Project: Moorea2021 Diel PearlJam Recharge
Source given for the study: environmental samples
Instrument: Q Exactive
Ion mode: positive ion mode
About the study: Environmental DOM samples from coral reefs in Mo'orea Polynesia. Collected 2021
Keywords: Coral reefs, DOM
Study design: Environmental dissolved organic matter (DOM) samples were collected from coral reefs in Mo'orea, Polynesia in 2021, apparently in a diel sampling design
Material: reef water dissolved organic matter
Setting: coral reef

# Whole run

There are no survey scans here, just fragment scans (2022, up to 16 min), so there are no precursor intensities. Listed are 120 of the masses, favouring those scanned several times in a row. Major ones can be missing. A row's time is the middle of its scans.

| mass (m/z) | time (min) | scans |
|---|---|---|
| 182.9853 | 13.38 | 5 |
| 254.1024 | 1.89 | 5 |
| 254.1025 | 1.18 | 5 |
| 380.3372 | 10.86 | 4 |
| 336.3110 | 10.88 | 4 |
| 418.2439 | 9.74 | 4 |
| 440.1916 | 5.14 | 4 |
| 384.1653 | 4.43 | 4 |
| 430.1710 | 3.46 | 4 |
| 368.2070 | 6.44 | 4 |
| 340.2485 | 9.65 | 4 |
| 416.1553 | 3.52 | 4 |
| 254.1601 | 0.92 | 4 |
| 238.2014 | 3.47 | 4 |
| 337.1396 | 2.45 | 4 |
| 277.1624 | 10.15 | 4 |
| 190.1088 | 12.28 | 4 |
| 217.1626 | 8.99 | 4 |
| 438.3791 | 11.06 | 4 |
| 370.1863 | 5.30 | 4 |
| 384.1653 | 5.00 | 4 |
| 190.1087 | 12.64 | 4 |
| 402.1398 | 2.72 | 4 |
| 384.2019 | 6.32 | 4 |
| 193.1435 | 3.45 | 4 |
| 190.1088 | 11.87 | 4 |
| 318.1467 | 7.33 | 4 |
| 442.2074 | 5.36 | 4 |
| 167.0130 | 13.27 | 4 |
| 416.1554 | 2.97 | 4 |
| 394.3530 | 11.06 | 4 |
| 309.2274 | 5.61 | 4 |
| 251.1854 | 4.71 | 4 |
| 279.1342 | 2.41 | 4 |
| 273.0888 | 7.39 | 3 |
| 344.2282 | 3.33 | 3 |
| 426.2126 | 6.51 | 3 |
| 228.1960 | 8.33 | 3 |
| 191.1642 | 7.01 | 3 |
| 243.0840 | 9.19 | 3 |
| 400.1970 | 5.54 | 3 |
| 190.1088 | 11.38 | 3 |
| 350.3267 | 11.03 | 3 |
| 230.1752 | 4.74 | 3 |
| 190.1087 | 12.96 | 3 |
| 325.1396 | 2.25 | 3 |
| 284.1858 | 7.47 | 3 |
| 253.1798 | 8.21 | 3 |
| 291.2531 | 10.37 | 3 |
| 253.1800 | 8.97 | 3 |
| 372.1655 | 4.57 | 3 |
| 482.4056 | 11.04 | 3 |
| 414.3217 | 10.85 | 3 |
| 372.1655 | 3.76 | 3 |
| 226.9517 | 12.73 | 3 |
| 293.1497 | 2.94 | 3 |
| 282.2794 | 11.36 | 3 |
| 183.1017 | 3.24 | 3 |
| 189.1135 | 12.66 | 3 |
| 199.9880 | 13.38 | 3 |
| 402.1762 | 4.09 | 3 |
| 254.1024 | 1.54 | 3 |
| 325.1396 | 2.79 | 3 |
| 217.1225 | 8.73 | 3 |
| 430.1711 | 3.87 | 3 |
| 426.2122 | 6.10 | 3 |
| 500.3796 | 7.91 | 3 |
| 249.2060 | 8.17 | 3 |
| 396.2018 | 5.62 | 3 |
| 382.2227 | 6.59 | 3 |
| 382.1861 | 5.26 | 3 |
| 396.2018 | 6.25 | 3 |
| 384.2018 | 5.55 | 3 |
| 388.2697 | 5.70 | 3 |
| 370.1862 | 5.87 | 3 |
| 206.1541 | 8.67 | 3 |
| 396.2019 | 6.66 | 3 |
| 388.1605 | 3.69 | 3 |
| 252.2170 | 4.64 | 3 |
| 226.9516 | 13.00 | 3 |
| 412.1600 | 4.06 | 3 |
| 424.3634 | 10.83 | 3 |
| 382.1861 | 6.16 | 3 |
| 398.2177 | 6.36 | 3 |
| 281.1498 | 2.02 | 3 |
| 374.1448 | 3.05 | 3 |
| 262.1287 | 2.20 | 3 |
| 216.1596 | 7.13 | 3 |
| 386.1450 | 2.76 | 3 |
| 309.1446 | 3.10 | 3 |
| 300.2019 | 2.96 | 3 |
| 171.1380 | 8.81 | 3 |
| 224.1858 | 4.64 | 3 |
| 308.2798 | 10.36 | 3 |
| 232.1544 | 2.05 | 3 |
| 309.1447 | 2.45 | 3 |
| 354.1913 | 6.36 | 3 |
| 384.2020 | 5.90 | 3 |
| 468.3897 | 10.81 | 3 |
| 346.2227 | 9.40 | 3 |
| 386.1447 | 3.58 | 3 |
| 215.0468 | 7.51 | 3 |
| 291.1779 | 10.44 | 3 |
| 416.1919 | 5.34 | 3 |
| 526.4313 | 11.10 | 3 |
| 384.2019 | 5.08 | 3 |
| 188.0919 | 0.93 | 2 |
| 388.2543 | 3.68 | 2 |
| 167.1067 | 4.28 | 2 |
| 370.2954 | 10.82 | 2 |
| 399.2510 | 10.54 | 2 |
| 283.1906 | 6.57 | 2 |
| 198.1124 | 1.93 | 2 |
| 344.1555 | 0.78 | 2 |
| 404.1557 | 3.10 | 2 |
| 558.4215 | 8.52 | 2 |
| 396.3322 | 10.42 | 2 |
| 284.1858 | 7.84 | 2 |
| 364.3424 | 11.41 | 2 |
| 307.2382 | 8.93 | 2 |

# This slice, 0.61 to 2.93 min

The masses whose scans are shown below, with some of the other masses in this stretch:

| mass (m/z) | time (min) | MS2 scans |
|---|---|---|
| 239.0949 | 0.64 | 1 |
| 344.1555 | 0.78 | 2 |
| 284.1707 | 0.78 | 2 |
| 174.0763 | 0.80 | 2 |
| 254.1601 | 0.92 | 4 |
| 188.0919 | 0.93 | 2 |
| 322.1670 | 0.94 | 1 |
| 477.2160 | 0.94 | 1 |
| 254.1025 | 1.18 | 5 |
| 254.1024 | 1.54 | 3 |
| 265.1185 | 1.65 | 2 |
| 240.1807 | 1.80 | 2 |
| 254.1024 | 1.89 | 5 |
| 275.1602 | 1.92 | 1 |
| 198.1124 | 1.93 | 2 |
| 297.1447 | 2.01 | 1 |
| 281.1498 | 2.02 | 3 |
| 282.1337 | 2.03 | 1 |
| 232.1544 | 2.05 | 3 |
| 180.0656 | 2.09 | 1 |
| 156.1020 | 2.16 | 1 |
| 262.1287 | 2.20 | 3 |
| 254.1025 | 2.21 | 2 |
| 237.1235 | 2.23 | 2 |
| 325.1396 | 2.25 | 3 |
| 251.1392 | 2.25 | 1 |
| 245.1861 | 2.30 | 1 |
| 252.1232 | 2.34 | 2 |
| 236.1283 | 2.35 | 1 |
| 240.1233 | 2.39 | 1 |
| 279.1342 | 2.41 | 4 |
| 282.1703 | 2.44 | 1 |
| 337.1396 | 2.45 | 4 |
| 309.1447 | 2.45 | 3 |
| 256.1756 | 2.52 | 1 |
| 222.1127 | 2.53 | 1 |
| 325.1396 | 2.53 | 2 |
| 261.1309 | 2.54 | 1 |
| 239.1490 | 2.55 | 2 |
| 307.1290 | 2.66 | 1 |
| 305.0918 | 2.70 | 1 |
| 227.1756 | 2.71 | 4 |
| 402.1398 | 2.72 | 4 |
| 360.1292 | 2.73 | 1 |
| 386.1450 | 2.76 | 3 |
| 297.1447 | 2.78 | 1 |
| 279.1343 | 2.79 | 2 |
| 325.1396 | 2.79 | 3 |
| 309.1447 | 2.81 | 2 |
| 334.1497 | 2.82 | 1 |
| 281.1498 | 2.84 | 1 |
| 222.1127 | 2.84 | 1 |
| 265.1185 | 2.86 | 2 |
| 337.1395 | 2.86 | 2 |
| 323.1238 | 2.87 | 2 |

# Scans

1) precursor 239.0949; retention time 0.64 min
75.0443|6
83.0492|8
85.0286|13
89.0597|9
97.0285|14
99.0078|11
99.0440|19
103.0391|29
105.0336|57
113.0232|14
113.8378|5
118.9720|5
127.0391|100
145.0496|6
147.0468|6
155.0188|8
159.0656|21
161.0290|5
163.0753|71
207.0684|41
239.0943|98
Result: Losses from the precursor: CH4O to 207.0684. Low-mass fragments fit 103.0391 C4H7O3+, 89.0597 C4H9O2+, 83.0492 C5H7O+, 75.0443 C3H7O2+.

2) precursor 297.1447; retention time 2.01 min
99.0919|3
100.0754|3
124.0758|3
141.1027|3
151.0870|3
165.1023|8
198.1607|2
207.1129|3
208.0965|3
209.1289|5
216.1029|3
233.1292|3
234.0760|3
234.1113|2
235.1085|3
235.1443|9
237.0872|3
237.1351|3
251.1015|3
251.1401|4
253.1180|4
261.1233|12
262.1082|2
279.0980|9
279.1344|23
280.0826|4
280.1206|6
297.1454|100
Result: Best ion formula, uncertain: C14H21N2O5+. Estimated probability 0.76.
Fragment ions:
- 99.0919 = C5H11N2+
- 100.0754 = C5H10NO+
- 124.0758 = C7H10NO+
- 141.1027 = C7H13N2O+
- 151.0870 = C8H11N2O+
- 165.1023 = C9H13N2O+
- 207.1129 = C11H15N2O2+ (loss of C3H6O3)
- 208.0965 = C11H14NO3+ (loss of C3H7NO2)
- 209.1289 = C11H17N2O2+ (loss of C3H4O3)
- 216.1029 = C13H14NO2+
- 233.1292 = C13H17N2O2+ (loss of CH2O2 + H2O)
- 234.0760 = C12H12NO4+
- 235.1085 = C12H15N2O3+ (loss of C2H6O2)
- 235.1443 = C13H19N2O2+ (loss of CH2O3)
- 237.0872 = C11H13N2O4+ (loss of C3H8O)
- 251.1401 = C13H19N2O3+ (loss of CH2O2)
- 253.1180 = C12H17N2O4+ (loss of C2H4O)
- 261.1233 = C14H17N2O3+ (loss of 2 H2O)
- 262.1082 = C14H16NO4+ (loss of H2O + NH3)
- 279.1344 = C14H19N2O4+ (loss of H2O)
- 297.1454 = C14H21N2O5+ (precursor)

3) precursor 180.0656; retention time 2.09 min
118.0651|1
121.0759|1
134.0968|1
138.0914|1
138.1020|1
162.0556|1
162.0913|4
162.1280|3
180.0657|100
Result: Losses from the precursor: H2O to 162.0556. Low-mass fragments fit 118.0651 C8H8N+.

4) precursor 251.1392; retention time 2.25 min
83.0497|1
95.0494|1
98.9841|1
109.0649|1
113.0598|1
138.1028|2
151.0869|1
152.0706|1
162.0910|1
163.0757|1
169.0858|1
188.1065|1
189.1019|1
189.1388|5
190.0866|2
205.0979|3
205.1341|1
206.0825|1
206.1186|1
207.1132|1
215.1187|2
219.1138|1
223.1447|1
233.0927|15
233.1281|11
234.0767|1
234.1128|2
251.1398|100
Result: Composition C13H19N2O3+; not identified further. Estimated probability 0.95.
Fragment ions:
- 83.0497 = C5H7O+
- 95.0494 = C6H7O+
- 109.0649 = C7H9O+
- 113.0598 = C6H9O2+
- 151.0869 = C8H11N2O+
- 152.0706 = C8H10NO2+ (loss of C5H9NO)
- 162.0910 = C10H12NO+ (loss of C3H7NO2)
- 163.0757 = C10H11O2+ (loss of C3H8N2O)
- 169.0858 = C9H13O3+ (loss of C4H6N2)
- 188.1065 = C12H14NO+ (loss of CH5NO2)
- 189.1019 = C11H13N2O+ (loss of C2H6O2)
- 189.1388 = C12H17N2+ (loss of CH2O3)
- 190.0866 = C11H12NO2+ (loss of C2H7NO)
- 205.0979 = C11H13N2O2+ (loss of C2H6O)
- 205.1341 = C12H17N2O+ (loss of CH2O2)
- 206.1186 = C12H16NO2+ (loss of CH3NO)
- 207.1132 = C11H15N2O2+ (loss of C2H4O)
- 215.1187 = C13H15N2O+ (loss of 2 H2O)
- 219.1138 = C12H15N2O2+ (loss of CH4O)
- 223.1447 = C12H19N2O2+ (loss of CO)
- 233.1281 = C13H17N2O2+ (loss of H2O)
- 234.1128 = C13H16NO3+ (loss of NH3)
- 251.1398 = C13H19N2O3+ (precursor)

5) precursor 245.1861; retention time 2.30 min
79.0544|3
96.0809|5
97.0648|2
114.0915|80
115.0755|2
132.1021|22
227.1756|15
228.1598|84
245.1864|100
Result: Likely N-(6-aminohexanoyl)-6-aminohexanoic acid, NCCCCCC(=O)NCCCCCC(=O)O (C12H24N2O3, [M+H]+). Estimated probability 0.74. Class: Fatty Acyls.
Fragment ions:
- 96.0809 = C6H10N+
- 114.0915 = C6H12NO+
- 132.1021 = C6H14NO2+
- 227.1756 = C12H23N2O2+ (loss of H2O)
- 228.1598 = C12H22NO3+ (loss of NH3)
- 245.1864 = C12H25N2O3+ (precursor)
Possible structures for C12H24N2O3 [M+H]+ (probability):
- 0.74 N-(6-aminohexanoyl)-6-aminohexanoic acid, NCCCCCC(=O)NCCCCCC(=O)O
- 0.26 something else

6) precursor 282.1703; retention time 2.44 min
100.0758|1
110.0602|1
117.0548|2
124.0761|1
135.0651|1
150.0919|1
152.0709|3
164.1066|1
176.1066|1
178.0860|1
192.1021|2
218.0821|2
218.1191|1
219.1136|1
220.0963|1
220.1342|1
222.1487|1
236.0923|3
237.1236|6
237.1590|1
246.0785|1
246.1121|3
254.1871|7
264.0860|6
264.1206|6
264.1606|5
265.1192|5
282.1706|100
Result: Likely formula C15H23NO4 ([M+H]+, ion C15H24NO4+).

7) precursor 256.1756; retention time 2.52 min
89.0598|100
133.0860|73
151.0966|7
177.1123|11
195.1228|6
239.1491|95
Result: [M+NH4]+ of C10H22O6: pentaethylene glycol, OCCOCCOCCOCCOCCO. Estimated probability 0.91.
Fragment ions:
- 89.0598 = C4H9O2+
- 133.0860 = C6H13O3+
- 151.0966 = C6H15O4+
- 177.1123 = C8H17O4+
- 195.1228 = C8H19O5+ (loss of C2H7NO)
- 239.1491 = C10H23O6+ (loss of NH3)
Possible structures for C10H22O6 [M+NH4]+ (probability):
- 0.91 pentaethylene glycol, OCCOCCOCCOCCOCCO
- 0.09 something else

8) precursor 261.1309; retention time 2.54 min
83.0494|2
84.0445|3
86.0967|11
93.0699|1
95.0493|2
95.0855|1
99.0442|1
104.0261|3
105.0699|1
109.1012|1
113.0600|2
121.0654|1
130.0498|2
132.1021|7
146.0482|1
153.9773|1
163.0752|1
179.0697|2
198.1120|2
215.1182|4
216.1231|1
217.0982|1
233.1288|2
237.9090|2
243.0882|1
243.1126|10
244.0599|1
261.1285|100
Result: Appears at about the same time as scan 7, and together they fit one molecule, C10H22O6, as [M+NH4]+ there and [M+Na]+ here. Without that clue: Low-mass fragments fit 132.1021 C6H14NO2+, 121.0654 C8H9O+, 109.1012 C8H13+, 105.0699 C8H9+, 95.0855 C7H11+, 95.0493 C6H7O+, 93.0699 C7H9+, 86.0967 C5H12N+, 84.0445 C4H6NO+, 83.0494 C5H7O+.

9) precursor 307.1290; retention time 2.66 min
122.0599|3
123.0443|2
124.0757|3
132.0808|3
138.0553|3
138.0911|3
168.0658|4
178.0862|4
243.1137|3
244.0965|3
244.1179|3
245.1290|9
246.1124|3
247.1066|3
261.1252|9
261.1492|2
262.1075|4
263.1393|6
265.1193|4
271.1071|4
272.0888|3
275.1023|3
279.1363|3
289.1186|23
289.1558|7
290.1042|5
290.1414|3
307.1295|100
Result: Best ion formula, uncertain: C15H19N2O5+. Possibly formed in the source. Estimated probability 0.64.
Fragment ions:
- 122.0599 = C7H8NO+
- 123.0443 = C7H7O2+
- 124.0757 = C7H10NO+
- 132.0808 = C9H10N+
- 138.0553 = C7H8NO2+
- 138.0911 = C8H12NO+
- 168.0658 = C8H10NO3+
- 178.0862 = C10H12NO2+
- 243.1137 = C14H15N2O2+ (loss of CH2O2 + H2O)
- 244.0965 = C14H14NO3+ (loss of CH5NO2)
- 245.1290 = C14H17N2O2+ (loss of CH2O3)
- 246.1124 = C14H16NO3+ (loss of CH3NO2)
- 262.1075 = C14H16NO4+ (loss of CH3NO)
- 263.1393 = C14H19N2O3+ (loss of CO2)
- 265.1193 = C13H17N2O4+ (loss of C2H2O)
- 271.1071 = C15H15N2O3+ (loss of 2 H2O)
- 275.1023 = C14H15N2O4+ (loss of CH4O)
- 289.1186 = C15H17N2O4+ (loss of H2O)
- 307.1295 = C15H19N2O5+ (precursor)

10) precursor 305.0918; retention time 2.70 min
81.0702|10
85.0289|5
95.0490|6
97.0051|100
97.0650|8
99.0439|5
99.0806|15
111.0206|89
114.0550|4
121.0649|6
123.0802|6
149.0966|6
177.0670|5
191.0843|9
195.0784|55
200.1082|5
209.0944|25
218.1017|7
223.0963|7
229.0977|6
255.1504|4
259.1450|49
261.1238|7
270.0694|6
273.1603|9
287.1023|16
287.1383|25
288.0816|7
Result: Best ion formula, uncertain: C9H23O7P2+. Estimated probability 0.89. Class: Organic phosphonic acids and derivatives.
Fragment ions:
- 81.0702 = C6H9+
- 85.0289 = C4H5O2+
- 95.0490 = C6H7O+
- 97.0051 = CH6O3P+
- 97.0650 = C6H9O+
- 99.0439 = C5H7O2+
- 99.0806 = C6H11O+
- 111.0206 = C2H8O3P+
- 121.0649 = C8H9O+
- 123.0802 = C8H11O+
- 177.0670 = C7H14O3P+
- 191.0843 = C8H16O3P+
- 195.0784 = C7H16O4P+
- 209.0944 = C8H18O4P+ (loss of CH5O3P)

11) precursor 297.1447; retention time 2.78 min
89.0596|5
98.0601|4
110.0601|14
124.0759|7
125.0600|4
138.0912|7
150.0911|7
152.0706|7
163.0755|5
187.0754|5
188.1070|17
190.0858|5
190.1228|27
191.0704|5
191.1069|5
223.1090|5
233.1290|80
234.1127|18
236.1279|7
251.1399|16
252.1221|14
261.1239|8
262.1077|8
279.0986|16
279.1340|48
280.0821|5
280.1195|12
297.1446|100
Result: Composition C14H21N2O5+; not identified further. Estimated probability 0.99.
Fragment ions:
- 89.0596 = C4H9O2+
- 98.0601 = C5H8NO+
- 110.0601 = C6H8NO+
- 124.0759 = C7H10NO+
- 125.0600 = C7H9O2+
- 138.0912 = C8H12NO+
- 150.0911 = C9H12NO+
- 152.0706 = C8H10NO2+
- 163.0755 = C10H11O2+
- 187.0754 = C12H11O2+
- 188.1070 = C12H14NO+
- 190.0858 = C11H12NO2+
- 190.1228 = C12H16NO+
- 191.0704 = C11H11O3+
- 191.1069 = C12H15O2+
- 233.1290 = C13H17N2O2+ (loss of CH2O2 + H2O)
- 234.1127 = C13H16NO3+ (loss of CH5NO2)
- 236.1279 = C13H18NO3+ (loss of CH3NO2)
- 251.1399 = C13H19N2O3+ (loss of CH2O2)
- 261.1239 = C14H17N2O3+ (loss of 2 H2O)
- 262.1077 = C14H16NO4+ (loss of H2O + NH3)
- 279.1340 = C14H19N2O4+ (loss of H2O)
- 297.1446 = C14H21N2O5+ (precursor)

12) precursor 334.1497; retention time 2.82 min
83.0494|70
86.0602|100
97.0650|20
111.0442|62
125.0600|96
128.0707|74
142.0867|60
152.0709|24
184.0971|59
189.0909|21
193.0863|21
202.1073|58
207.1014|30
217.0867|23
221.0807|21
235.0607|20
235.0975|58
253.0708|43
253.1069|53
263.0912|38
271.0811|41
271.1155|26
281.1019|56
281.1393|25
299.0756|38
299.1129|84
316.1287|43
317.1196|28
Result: Composition C14H24NO8+; not identified further. Estimated probability 0.91.
Fragment ions:
- 83.0494 = C5H7O+
- 97.0650 = C6H9O+
- 111.0442 = C6H7O2+
- 125.0600 = C7H9O2+
- 152.0709 = C8H10NO2+
- 184.0971 = C9H14NO3+
- 189.0909 = C12H13O2+
- 193.0863 = C11H13O3+
- 202.1073 = C9H16NO4+
- 207.1014 = C12H15O3+
- 217.0867 = C13H13O3+
- 221.0807 = C12H13O4+
- 235.0607 = C12H11O5+
- 235.0975 = C13H15O4+
- 253.0708 = C12H13O6+
- 253.1069 = C13H17O5+
- 263.0912 = C14H15O5+
- 271.0811 = C12H15O7+
- 281.1019 = C14H17O6+ (loss of 2 H2O + NH3)
- 299.1129 = C14H19O7+ (loss of H2O + NH3)

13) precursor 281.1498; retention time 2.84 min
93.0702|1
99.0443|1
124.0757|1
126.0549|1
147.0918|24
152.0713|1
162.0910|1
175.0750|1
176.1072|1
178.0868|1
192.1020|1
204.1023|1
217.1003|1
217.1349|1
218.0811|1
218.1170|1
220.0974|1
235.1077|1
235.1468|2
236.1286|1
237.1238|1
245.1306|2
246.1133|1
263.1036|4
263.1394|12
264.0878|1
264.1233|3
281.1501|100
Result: Best ion formula, uncertain: C14H21N2O4+. Estimated probability 0.79.
Fragment ions:
- 124.0757 = C7H10NO+
- 147.0918 = C9H11N2+
- 176.1072 = C11H14NO+
- 192.1020 = C11H14NO2+ (loss of C3H7NO2)
- 218.0811 = C12H12NO3+
- 218.1170 = C13H16NO2+ (loss of CH5NO2)
- 220.0974 = C12H14NO3+ (loss of C2H7NO)
- 235.1077 = C12H15N2O3+ (loss of C2H6O)
- 263.1394 = C14H19N2O3+ (loss of H2O)
- 264.1233 = C14H18NO4+ (loss of NH3)
- 281.1501 = C14H21N2O4+ (precursor)

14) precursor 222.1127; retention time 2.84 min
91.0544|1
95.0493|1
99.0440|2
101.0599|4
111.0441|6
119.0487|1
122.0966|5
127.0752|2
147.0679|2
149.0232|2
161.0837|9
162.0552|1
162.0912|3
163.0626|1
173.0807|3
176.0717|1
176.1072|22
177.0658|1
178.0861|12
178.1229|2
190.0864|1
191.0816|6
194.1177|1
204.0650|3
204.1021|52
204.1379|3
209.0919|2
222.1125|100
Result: Composition C12H16NO3+; not identified further. Estimated probability 1.00.
Fragment ions:
- 99.0440 = C5H7O2+
- 101.0599 = C5H9O2+
- 111.0441 = C6H7O2+
- 122.0966 = C8H12N+
- 127.0752 = C7H11O2+ (loss of C5H5NO)
- 161.0837 = C10H11NO+•
- 162.0912 = C10H12NO+ (loss of C2H4O2)
- 176.1072 = C11H14NO+ (loss of CH2O2)
- 178.0861 = C10H12NO2+ (loss of C2H4O)
- 178.1229 = C11H16NO+ (loss of CO2)
- 204.1021 = C12H14NO2+ (loss of H2O)
- 222.1125 = C12H16NO3+ (precursor)

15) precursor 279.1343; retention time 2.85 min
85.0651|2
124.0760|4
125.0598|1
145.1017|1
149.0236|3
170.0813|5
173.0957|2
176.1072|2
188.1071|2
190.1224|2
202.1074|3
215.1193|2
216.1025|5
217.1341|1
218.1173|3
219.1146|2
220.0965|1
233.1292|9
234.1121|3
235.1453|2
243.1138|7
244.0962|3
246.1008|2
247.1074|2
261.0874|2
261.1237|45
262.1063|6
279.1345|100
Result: Composition C14H19N2O4+; not identified further. Estimated probability 0.91.
Fragment ions:
- 124.0760 = C7H10NO+
- 149.0236 = C8H5O3+
- 170.0813 = C8H12NO3+
- 176.1072 = C11H14NO+
- 188.1071 = C12H14NO+ (loss of C2H5NO3)
- 190.1224 = C12H16NO+ (loss of C2H3NO3)
- 202.1074 = C9H16NO4+ (loss of C5H3N)
- 216.1025 = C13H14NO2+ (loss of CH5NO2)
- 218.1173 = C13H16NO2+ (loss of CH3NO2)
- 233.1292 = C13H17N2O2+ (loss of CH2O2)
- 234.1121 = C13H16NO3+ (loss of CH3NO)
- 243.1138 = C14H15N2O2+ (loss of 2 H2O)
- 244.0962 = C14H14NO3+ (loss of H2O + NH3)
- 261.1237 = C14H17N2O3+ (loss of H2O)
- 279.1345 = C14H19N2O4+ (precursor)

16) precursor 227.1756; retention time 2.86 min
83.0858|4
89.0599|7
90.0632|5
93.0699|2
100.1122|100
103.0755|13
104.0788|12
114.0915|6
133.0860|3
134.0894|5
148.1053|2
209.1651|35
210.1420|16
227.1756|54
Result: Composition C12H23N2O2+; not identified further. Estimated probability 0.99.
Fragment ions:
- 83.0858 = C6H11+
- 100.1122 = C6H14N+
- 103.0755 = C5H11O2+
- 114.0915 = C6H12NO+
- 209.1651 = C12H21N2O+ (loss of H2O)
- 227.1756 = C12H23N2O2+ (precursor)

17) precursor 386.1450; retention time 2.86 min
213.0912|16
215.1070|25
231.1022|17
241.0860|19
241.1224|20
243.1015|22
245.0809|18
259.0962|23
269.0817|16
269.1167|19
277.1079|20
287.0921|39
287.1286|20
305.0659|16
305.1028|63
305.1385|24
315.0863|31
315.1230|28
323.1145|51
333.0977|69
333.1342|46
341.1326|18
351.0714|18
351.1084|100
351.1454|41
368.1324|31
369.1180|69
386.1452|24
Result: Composition C17H24NO9+; not identified further. Estimated probability 1.00.
Fragment ions:
- 213.0912 = C14H13O2+
- 215.1070 = C14H15O2+
- 231.1022 = C14H15O3+
- 241.0860 = C15H13O3+
- 241.1224 = C16H17O2+
- 243.1015 = C15H15O3+
- 245.0809 = C14H13O4+
- 259.0962 = C15H15O4+
- 269.0817 = C16H13O4+
- 277.1079 = C15H17O5+
- 287.0921 = C16H15O5+
- 305.0659 = C15H13O7+
- 305.1028 = C16H17O6+
- 315.0863 = C17H15O6+
- 333.0977 = C17H17O7+ (loss of 2 H2O + NH3)
- 351.1084 = C17H19O8+ (loss of H2O + NH3)
- 369.1180 = C17H21O9+ (loss of NH3)
- 386.1452 = C17H24NO9+ (precursor)

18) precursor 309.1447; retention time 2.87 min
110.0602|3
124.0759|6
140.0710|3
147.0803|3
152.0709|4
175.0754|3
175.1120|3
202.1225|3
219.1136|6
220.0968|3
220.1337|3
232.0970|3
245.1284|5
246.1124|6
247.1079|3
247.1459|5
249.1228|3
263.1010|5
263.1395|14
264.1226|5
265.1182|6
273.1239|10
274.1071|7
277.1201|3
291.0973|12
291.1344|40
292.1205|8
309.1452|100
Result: Composition C15H21N2O5+; not identified further. Estimated probability 0.99.
Fragment ions:
- 110.0602 = C6H8NO+
- 124.0759 = C7H10NO+
- 140.0710 = C7H10NO2+
- 147.0803 = C10H11O+
- 152.0709 = C8H10NO2+
- 175.0754 = C11H11O2+
- 175.1120 = C12H15O+
- 202.1225 = C13H16NO+
- 219.1136 = C12H15N2O2+ (loss of C3H6O3)
- 220.0968 = C12H14NO3+ (loss of C3H7NO2)
- 220.1337 = C13H18NO2+ (loss of C2H3NO3)
- 232.0970 = C13H14NO3+ (loss of C2H7NO2)
- 245.1284 = C14H17N2O2+ (loss of CH2O2 + H2O)
- 246.1124 = C14H16NO3+ (loss of CH5NO2)
- 247.1079 = C13H15N2O3+ (loss of C2H6O2)
- 249.1228 = C13H17N2O3+ (loss of C2H4O2)
- 263.1395 = C14H19N2O3+ (loss of CH2O2)
- 264.1226 = C14H18NO4+ (loss of CH3NO)
- 265.1182 = C13H17N2O4+ (loss of C2H4O)
- 273.1239 = C15H17N2O3+ (loss of 2 H2O)
- 274.1071 = C15H16NO4+ (loss of H2O + NH3)
- 291.1344 = C15H19N2O4+ (loss of H2O)
- 309.1452 = C15H21N2O5+ (precursor)

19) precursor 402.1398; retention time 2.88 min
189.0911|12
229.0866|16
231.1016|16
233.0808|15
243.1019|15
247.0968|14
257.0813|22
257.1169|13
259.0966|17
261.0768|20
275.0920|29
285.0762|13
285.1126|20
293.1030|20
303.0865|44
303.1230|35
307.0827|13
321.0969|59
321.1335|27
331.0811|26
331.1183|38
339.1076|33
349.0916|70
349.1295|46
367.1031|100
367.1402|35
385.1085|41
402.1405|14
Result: Likely formula C17H20O10 ([M+NH4]+, ion C17H24NO10+). Estimated probability 0.95.
Fragment ions:
- 189.0911 = C12H13O2+
- 229.0866 = C14H13O3+
- 231.1016 = C14H15O3+
- 233.0808 = C13H13O4+
- 243.1019 = C15H15O3+
- 247.0968 = C14H15O4+
- 257.0813 = C15H13O4+
- 257.1169 = C16H17O3+
- 259.0966 = C15H15O4+
- 261.0768 = C14H13O5+
- 275.0920 = C15H15O5+
- 285.0762 = C16H13O5+
- 293.1030 = C15H17O6+
- 303.0865 = C16H15O6+
- 321.0969 = C16H17O7+
- 331.0811 = C17H15O7+
- 339.1076 = C16H19O8+ (loss of CH5NO2)
- 349.0916 = C17H17O8+ (loss of 2 H2O + NH3)
- 367.1031 = C17H19O9+ (loss of H2O + NH3)
- 402.1405 = C17H24NO10+ (precursor)

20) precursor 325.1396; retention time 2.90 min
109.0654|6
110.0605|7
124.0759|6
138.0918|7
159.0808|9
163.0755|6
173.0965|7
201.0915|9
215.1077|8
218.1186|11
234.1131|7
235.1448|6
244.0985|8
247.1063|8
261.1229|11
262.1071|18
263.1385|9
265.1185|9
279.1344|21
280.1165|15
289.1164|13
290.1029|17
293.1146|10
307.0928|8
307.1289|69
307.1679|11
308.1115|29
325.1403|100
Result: Composition C15H21N2O6+; not identified further. Estimated probability 0.99.
Fragment ions:
- 109.0654 = C7H9O+
- 110.0605 = C6H8NO+
- 124.0759 = C7H10NO+
- 138.0918 = C8H12NO+
- 159.0808 = C11H11O+
- 163.0755 = C10H11O2+
- 173.0965 = C12H13O+
- 201.0915 = C13H13O2+
- 215.1077 = C14H15O2+
- 218.1186 = C13H16NO2+
- 234.1131 = C13H16NO3+ (loss of C2H5NO3)
- 235.1448 = C13H19N2O2+ (loss of C2H2O4)
- 261.1229 = C14H17N2O3+ (loss of CH2O2 + H2O)
- 262.1071 = C14H16NO4+ (loss of CH5NO2)
- 263.1385 = C14H19N2O3+ (loss of CH2O3)
- 265.1185 = C13H17N2O4+ (loss of C2H4O2)
- 279.1344 = C14H19N2O4+ (loss of CH2O2)
- 290.1029 = C15H16NO5+ (loss of H2O + NH3)
- 307.1289 = C15H19N2O5+ (loss of H2O)
- 325.1403 = C15H21N2O6+ (precursor)

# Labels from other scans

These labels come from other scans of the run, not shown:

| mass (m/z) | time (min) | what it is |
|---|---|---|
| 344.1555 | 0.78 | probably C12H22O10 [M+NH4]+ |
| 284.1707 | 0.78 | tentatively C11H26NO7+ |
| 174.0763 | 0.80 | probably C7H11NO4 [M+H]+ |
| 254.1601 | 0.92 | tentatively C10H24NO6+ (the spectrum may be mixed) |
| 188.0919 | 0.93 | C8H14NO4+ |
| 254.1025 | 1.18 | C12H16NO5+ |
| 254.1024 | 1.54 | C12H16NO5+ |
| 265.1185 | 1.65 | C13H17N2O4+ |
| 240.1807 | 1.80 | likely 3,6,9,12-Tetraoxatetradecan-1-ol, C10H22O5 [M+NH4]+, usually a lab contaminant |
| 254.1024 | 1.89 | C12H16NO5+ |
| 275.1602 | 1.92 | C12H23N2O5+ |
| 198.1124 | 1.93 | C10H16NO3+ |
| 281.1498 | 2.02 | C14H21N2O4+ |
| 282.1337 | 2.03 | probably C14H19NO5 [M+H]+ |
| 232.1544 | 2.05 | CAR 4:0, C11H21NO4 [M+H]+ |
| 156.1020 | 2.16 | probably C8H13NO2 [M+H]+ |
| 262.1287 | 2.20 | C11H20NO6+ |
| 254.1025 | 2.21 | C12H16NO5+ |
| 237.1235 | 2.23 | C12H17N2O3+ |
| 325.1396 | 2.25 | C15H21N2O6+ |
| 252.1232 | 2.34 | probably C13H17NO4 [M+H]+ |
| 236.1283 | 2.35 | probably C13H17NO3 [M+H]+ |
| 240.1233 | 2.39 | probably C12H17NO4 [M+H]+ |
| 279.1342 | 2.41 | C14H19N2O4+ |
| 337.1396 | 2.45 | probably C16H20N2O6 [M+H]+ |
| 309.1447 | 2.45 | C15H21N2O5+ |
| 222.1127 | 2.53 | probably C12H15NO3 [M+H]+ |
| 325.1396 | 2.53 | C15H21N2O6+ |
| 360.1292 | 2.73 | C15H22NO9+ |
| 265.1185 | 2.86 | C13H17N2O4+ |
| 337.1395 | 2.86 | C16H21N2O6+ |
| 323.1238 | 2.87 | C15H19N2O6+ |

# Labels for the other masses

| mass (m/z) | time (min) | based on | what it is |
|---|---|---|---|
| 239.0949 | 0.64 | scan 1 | unknown |
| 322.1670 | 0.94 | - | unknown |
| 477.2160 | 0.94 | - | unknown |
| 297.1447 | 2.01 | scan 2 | tentatively C14H21N2O5+ |
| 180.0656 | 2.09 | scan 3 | unknown |
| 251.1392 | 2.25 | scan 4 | C13H19N2O3+ |
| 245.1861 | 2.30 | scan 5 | likely N-(6-aminohexanoyl)-6-aminohexanoic acid, C12H24N2O3 [M+H]+, usually a lab contaminant |
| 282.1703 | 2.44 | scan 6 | probably C15H23NO4 [M+H]+ |
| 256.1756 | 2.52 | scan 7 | pentaethylene glycol, C10H22O6 [M+NH4]+, usually a lab contaminant |
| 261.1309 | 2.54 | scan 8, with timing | probably [M+Na]+ of the molecule that gives 256.1756 (pentaethylene glycol), usually a lab contaminant |
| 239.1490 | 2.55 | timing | probably [M+H]+ of the molecule that gives 256.1756 (pentaethylene glycol), usually a lab contaminant |
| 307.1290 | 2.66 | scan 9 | tentatively C15H19N2O5+ |
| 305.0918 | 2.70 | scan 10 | tentatively C9H23O7P2+ |
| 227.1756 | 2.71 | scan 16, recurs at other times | C12H23N2O2+ (perhaps background, or a peak's tail) |
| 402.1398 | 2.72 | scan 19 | probably C17H20O10 [M+NH4]+ |
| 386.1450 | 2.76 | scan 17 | C17H24NO9+ |
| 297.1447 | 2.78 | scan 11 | C14H21N2O5+ |
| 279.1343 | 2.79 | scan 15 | C14H19N2O4+ |
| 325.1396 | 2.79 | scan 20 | C15H21N2O6+ |
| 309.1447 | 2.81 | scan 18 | C15H21N2O5+ |
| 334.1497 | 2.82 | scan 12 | C14H24NO8+ |
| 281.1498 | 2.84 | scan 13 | tentatively C14H21N2O4+ |
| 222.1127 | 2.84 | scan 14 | C12H16NO3+ |

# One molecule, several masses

- At 2.52 min, 3 masses probably come from one molecule, pentaethylene glycol (C10H22O6), usually a lab contaminant: 256.1756 [M+NH4]+, 239.1490 [M+H]+ and 261.1309 [M+Na]+.